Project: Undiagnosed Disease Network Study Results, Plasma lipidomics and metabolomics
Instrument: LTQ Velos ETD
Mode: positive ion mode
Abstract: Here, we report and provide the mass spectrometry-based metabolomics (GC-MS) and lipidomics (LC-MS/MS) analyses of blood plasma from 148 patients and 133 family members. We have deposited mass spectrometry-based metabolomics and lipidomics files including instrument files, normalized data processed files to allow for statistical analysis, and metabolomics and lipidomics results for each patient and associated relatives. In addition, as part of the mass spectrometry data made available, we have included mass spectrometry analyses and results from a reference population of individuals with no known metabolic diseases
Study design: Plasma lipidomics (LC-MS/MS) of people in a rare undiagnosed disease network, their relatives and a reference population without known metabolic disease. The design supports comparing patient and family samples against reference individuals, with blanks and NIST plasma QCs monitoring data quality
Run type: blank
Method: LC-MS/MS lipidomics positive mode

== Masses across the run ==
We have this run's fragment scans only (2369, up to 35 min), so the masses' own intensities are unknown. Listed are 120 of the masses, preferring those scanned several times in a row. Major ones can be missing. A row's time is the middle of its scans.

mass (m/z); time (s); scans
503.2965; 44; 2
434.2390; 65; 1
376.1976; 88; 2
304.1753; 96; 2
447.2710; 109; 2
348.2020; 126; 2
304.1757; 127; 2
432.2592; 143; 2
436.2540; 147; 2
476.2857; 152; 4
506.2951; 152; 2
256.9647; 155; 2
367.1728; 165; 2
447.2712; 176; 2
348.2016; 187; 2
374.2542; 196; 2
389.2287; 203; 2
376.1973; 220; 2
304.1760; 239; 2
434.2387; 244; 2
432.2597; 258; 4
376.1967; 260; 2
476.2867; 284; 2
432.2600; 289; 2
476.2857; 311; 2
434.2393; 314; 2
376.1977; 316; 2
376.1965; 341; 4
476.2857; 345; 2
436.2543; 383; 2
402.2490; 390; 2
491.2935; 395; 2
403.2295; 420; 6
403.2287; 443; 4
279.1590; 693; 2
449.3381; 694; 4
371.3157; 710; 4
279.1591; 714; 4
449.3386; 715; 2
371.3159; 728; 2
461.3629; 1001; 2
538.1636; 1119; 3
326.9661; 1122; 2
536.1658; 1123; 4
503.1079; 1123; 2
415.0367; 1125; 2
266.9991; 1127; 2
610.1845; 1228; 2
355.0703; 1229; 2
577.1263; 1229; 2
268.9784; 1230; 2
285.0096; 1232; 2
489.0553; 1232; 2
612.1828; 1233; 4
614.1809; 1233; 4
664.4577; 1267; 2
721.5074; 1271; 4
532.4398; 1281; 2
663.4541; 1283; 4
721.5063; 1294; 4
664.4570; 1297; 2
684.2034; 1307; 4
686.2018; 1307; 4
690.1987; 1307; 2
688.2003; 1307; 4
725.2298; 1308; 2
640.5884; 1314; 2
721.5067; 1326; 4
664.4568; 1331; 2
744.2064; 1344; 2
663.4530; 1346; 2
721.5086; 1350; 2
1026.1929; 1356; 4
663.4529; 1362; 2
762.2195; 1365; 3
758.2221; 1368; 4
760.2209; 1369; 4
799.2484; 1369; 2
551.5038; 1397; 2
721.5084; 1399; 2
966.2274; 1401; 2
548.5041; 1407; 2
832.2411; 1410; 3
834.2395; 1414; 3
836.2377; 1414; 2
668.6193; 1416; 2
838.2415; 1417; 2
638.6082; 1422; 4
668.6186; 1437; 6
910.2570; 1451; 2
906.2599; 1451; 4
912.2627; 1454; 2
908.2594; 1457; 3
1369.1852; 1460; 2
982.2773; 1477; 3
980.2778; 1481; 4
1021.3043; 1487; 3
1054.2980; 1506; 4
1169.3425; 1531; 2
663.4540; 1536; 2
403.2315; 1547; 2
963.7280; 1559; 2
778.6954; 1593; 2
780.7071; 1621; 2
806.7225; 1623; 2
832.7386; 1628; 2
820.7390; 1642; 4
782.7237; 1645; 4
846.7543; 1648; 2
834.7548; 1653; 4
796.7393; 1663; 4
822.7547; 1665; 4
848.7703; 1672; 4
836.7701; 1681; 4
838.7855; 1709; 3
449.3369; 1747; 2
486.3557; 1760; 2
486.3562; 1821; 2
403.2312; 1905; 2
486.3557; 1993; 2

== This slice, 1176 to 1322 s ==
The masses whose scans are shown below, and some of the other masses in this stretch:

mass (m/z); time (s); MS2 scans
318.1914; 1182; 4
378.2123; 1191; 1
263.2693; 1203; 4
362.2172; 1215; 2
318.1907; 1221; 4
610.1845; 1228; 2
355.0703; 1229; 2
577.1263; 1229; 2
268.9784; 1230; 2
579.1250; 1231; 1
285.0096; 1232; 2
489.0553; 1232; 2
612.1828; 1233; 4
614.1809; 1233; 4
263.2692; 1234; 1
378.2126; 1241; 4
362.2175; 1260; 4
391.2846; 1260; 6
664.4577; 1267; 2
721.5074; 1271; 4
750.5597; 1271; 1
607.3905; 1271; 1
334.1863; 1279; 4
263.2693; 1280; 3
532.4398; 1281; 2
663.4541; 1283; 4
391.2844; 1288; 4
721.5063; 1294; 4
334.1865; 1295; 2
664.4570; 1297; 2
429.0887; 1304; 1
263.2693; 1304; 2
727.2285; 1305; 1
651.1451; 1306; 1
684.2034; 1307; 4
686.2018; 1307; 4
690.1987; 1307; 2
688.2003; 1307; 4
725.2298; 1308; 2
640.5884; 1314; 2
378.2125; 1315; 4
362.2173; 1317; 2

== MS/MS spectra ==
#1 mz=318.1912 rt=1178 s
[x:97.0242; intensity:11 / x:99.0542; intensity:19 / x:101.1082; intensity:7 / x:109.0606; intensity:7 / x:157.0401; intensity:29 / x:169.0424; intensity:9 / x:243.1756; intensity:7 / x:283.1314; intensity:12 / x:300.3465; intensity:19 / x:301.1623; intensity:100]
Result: Ion formula C15H28NO6+; adduct and structure open. This scan alone may not settle the call.

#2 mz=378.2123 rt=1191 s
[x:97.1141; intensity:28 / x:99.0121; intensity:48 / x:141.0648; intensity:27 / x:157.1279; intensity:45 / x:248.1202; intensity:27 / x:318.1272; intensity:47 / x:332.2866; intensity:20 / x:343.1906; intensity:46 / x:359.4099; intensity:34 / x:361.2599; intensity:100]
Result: Best ion formula, uncertain: C17H32NO8+. This scan alone may not settle the call.

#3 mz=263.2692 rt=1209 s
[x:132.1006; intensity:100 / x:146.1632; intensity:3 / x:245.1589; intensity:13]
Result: Best ion formula, uncertain: C14H35N2O2+. This scan alone may not settle the call.

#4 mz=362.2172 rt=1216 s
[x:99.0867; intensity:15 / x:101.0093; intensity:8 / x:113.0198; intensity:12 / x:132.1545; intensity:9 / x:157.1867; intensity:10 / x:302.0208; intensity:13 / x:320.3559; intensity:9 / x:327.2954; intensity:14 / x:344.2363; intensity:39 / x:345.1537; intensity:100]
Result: Ion formula C17H32NO7+; adduct and structure open. This scan alone may not settle the call.

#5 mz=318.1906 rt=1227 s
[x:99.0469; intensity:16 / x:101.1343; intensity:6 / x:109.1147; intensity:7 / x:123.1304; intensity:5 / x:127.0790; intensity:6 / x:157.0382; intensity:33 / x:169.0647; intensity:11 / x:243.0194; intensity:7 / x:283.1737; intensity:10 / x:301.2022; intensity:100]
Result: Ion formula C15H28NO6+; adduct and structure open. This scan alone may not settle the call. Some main peaks are unassigned, so the spectrum may be mixed.

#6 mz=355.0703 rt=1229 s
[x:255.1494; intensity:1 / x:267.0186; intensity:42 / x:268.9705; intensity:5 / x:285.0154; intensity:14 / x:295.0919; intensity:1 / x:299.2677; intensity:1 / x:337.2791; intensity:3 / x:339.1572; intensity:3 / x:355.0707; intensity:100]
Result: Likely siloxane background ion. This scan alone may not settle the call.

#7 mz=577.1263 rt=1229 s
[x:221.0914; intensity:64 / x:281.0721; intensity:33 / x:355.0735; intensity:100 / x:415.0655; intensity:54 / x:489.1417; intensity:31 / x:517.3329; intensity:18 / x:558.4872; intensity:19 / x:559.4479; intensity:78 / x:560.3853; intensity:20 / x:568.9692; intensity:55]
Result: Likely siloxane background ion. This scan alone may not settle the call.

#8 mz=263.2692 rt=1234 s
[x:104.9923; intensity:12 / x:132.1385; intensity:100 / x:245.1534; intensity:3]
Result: Best ion formula, uncertain: C14H35N2O2+.
Peaks: 132.1385 C7H18NO+

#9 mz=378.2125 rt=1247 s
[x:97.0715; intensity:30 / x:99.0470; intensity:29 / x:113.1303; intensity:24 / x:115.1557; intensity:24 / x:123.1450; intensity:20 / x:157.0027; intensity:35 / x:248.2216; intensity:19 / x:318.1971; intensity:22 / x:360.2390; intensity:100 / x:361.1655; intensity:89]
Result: Best ion formula, uncertain: C17H32NO8+. This scan alone may not settle the call.

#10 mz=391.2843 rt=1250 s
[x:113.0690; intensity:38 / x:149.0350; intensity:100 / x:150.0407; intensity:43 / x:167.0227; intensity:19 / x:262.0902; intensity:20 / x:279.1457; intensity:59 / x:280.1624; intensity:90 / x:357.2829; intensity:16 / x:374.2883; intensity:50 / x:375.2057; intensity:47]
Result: Best ion formula, uncertain: C24H39O4+. Some main peaks are unassigned, so the spectrum may be mixed.

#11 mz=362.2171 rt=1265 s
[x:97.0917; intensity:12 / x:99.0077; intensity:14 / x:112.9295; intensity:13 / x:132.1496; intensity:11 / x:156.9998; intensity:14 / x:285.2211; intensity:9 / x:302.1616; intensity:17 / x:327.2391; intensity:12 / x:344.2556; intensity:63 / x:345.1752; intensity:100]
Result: Ion formula C17H32NO7+; adduct and structure open. This scan alone may not settle the call.

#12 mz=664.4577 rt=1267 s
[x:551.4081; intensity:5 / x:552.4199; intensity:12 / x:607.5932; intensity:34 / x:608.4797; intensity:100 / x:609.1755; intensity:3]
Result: Best ion formula, uncertain: C42H64O4P+. The selected precursor is its M+1 isotope peak.

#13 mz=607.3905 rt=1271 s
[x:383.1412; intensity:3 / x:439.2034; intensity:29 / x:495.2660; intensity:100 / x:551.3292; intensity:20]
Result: Ion C38H56O4P+, likely [M+H]+ of C38H55O4P; structure open.
Possible structures for C38H55O4P [M+H]+ (probability): CC(C)(C)c1ccc(OP(=O)(Oc2ccc(C(C)(C)C)cc2C(C)(C)C)Oc2ccc(C(C)(C)C)cc2C(C)(C)C)cc1 (in silico), p=16%; (2-tert-butylphenyl) bis(2,4-ditert-butylphenyl) phosphate, CC(C)(C)c1ccc(OP(=O)(Oc2ccccc2C(C)(C)C)Oc2ccc(C(C)(C)C)cc2C(C)(C)C)c(C(C)(C)C)c1, p=4%; none of these, p=80%
Peaks: 439.2034 C26H32O4P+; 495.2660 C30H40O4P+; 551.3292 C34H48O4P+ loss of C4H8

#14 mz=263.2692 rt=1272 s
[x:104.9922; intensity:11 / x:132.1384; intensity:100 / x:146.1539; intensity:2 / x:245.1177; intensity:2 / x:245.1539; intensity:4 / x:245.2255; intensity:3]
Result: Best ion formula, uncertain: C14H35N2O2+.
Peaks: 132.1384 C7H18NO+

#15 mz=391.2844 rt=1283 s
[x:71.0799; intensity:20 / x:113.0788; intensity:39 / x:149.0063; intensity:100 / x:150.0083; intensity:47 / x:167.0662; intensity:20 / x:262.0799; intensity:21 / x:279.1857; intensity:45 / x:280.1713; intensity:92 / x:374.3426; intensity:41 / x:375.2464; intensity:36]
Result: Ion formula C24H39O4+; adduct and structure open. This scan alone may not settle the call. Some main peaks are unassigned, so the spectrum may be mixed.

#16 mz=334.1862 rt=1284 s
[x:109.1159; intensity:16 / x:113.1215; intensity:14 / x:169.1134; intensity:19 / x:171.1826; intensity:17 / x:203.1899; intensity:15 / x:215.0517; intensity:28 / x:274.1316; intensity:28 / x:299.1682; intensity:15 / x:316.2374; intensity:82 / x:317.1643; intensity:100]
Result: Best ion formula, uncertain: C15H28NO7+. This scan alone may not settle the call.

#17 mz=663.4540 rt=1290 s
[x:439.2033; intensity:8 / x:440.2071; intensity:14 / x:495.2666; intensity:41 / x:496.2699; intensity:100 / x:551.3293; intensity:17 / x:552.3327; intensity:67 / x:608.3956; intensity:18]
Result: [M+H]+ of C42H63O4P, probably Tris(2,4-di-tert-butylphenyl)phosphate, CC(C)(C)c1ccc(OP(=O)(Oc2ccc(C(C)(C)C)cc2C(C)(C)C)Oc2ccc(C(C)(C)C)cc2C(C)(C)C)c(C(C)(C)C)c1.

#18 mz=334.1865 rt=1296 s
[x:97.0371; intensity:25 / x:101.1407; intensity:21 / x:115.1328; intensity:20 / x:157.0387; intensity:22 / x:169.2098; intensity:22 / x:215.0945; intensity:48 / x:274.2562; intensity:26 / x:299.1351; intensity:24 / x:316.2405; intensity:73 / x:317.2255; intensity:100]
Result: Best ion formula, uncertain: C15H28NO7+. This scan alone may not settle the call.

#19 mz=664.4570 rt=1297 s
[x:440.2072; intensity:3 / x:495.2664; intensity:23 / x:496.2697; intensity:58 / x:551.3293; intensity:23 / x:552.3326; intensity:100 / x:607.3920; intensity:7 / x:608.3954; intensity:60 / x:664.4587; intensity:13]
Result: Best ion formula, uncertain: C42H64O4P+. The selected precursor is its M+1 isotope peak.

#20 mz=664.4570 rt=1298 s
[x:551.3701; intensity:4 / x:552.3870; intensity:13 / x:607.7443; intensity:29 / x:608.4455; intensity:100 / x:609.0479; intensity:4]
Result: Best ion formula, uncertain: C42H64O4P+. The selected precursor is its M+1 isotope peak.

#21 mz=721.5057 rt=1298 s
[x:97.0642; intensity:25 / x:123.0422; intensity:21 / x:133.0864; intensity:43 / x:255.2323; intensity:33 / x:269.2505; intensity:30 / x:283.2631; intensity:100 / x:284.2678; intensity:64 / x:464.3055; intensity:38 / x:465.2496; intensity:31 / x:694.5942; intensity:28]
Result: Low-mass fragments fit 133.0864 C6H13O3+.

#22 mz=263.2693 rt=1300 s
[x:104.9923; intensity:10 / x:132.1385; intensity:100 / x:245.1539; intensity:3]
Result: Best ion formula, uncertain: C14H35N2O2+.
Peaks: 132.1385 C7H18NO+

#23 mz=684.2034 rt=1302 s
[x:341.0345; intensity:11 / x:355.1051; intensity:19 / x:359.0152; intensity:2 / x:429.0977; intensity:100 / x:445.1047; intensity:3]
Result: Likely siloxane background ion. This scan alone may not settle the call.

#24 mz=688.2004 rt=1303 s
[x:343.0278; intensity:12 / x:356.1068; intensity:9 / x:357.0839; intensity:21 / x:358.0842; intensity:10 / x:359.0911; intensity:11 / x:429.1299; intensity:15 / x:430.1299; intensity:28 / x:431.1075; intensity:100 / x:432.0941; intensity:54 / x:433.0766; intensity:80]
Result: Tentative formulas, best first: C34H35NNaO13+ 0.10.

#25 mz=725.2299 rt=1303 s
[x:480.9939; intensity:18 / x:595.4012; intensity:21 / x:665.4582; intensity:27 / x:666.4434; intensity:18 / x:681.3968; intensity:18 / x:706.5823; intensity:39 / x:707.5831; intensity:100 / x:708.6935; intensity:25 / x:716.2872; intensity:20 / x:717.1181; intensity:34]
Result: Best ion formula, uncertain: C33H41O18+. This scan alone may not settle the call.

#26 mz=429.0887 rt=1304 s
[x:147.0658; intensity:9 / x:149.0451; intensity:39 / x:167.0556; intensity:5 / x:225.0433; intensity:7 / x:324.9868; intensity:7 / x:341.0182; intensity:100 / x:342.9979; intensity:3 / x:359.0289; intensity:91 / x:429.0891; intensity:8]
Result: Likely siloxane background ion.

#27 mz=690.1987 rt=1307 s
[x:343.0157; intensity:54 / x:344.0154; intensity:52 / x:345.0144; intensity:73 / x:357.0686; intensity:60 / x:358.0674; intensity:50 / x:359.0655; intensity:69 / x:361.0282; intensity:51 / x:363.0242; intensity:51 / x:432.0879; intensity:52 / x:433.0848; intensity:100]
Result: Tentative formulas, best first: C27H36N3O18+ 0.10.

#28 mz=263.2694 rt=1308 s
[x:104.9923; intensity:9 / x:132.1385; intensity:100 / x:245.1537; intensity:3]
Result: Best ion formula, uncertain: C14H35N2O2+.
Peaks: 132.1385 C7H18NO+

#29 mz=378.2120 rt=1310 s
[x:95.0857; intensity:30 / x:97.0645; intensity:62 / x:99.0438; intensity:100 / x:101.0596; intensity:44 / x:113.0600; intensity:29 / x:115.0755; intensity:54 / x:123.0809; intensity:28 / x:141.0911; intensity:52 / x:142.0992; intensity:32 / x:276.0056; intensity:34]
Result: Best ion formula, uncertain: C17H32NO8+. The call may need more than this one scan.
Peaks: 95.0857 C7H11+; 97.0645 C6H9O+; 99.0438 C5H7O2+; 101.0596 C5H9O2+; 113.0600 C6H9O2+; 115.0755 C6H11O2+; 123.0809 C8H11O+; 141.0911 C8H13O2+

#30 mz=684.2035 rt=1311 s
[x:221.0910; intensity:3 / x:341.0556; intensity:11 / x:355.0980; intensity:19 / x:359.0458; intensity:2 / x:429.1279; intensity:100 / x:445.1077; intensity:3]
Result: Likely siloxane background ion. This scan alone may not settle the call.

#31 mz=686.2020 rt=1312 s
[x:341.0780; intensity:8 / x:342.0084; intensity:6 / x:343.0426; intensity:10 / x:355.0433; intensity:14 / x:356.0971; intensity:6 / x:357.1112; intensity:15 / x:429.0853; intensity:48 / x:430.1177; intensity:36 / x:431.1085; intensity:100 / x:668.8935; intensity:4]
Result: Likely siloxane background ion. This scan alone may not settle the call.

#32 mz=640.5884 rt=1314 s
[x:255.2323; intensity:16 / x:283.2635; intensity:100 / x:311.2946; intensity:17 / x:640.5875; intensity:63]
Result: Best ion formula, uncertain: C39H78NO5+.
Peaks: 255.2323 C16H31O2+; 283.2635 C18H35O2+; 311.2946 C20H39O2+; 640.5875 precursor

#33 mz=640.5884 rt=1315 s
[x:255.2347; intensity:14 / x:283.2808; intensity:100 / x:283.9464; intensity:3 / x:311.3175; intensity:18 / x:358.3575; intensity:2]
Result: Best ion formula, uncertain: C39H78NO5+. Some main peaks are unassigned, so the spectrum may be mixed.

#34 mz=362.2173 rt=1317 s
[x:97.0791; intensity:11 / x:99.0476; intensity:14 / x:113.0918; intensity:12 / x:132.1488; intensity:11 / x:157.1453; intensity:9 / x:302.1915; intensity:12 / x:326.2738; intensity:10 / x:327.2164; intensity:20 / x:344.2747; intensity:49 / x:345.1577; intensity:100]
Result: Ion formula C17H32NO7+; adduct and structure open. This scan alone may not settle the call.

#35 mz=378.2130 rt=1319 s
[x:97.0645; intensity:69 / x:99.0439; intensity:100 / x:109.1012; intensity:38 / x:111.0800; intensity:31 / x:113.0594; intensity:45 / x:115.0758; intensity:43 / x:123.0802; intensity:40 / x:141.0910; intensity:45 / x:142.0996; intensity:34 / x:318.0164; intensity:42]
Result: Best ion formula, uncertain: C17H32NO8+. This scan alone may not settle the call.
Peaks: 97.0645 C6H9O+; 99.0439 C5H7O2+; 109.1012 C8H13+; 111.0800 C7H11O+; 113.0594 C6H9O2+; 115.0758 C6H11O2+; 123.0802 C8H11O+; 141.0910 C8H13O2+

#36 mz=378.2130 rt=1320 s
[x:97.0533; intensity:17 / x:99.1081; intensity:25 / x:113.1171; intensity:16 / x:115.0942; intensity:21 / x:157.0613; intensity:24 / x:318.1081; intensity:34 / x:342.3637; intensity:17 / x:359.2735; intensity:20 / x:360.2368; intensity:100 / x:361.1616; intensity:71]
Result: Best ion formula, uncertain: C17H32NO8+. This scan alone may not settle the call.

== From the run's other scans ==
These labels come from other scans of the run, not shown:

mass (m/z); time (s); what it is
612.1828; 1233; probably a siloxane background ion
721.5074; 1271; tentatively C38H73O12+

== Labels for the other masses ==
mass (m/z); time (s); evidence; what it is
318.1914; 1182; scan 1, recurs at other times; probably C15H28NO6+ (perhaps background, or a peak's tail)
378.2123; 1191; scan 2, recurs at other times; tentatively C17H32NO8+ (perhaps background, or a peak's tail)
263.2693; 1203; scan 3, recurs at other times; tentatively C14H35N2O2+ (perhaps background, or a peak's tail)
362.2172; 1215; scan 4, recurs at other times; probably C17H32NO7+ (perhaps background, or a peak's tail)
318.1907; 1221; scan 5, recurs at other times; probably C15H28NO6+ (the spectrum may be mixed) (perhaps background, or a peak's tail)
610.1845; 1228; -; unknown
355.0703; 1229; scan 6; probably a siloxane background ion
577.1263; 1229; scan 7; probably a siloxane background ion
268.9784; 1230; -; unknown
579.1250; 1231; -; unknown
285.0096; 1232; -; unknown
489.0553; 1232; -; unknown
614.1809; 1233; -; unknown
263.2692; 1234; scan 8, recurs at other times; tentatively C14H35N2O2+ (perhaps background, or a peak's tail)
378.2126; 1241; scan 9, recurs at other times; tentatively C17H32NO8+ (perhaps background, or a peak's tail)
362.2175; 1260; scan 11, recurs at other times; probably C17H32NO7+ (perhaps background, or a peak's tail)
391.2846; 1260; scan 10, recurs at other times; tentatively C24H39O4+ (the spectrum may be mixed) (perhaps background, or a peak's tail)
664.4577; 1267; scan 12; perhaps an isotope peak of C42H64O4P+
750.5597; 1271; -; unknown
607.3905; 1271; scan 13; probably C38H55O4P [M+H]+
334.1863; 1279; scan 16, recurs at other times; tentatively C15H28NO7+ (perhaps background, or a peak's tail)
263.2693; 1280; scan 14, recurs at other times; tentatively C14H35N2O2+ (perhaps background, or a peak's tail)
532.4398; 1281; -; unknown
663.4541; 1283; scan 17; likely Tris(2,4-di-tert-butylphenyl)phosphate, C42H63O4P [M+H]+, usually a lab contaminant
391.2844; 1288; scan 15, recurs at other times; probably C24H39O4+ (the spectrum may be mixed) (perhaps background, or a peak's tail)
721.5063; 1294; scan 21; unknown
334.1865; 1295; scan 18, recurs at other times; tentatively C15H28NO7+ (perhaps background, or a peak's tail)
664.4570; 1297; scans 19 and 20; perhaps an isotope peak of C42H64O4P+
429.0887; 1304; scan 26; probably a siloxane background ion
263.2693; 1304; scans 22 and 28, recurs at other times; tentatively C14H35N2O2+ (perhaps background, or a peak's tail)
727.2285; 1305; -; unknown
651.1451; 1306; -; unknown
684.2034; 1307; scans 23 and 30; probably a siloxane background ion
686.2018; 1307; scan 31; probably a siloxane background ion
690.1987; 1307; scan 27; unknown
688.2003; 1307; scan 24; unknown
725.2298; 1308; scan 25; tentatively C33H41O18+
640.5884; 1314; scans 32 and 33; tentatively C39H78NO5+
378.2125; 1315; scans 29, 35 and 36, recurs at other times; tentatively C17H32NO8+ (perhaps background, or a peak's tail)
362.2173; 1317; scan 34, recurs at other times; probably C17H32NO7+ (perhaps background, or a peak's tail)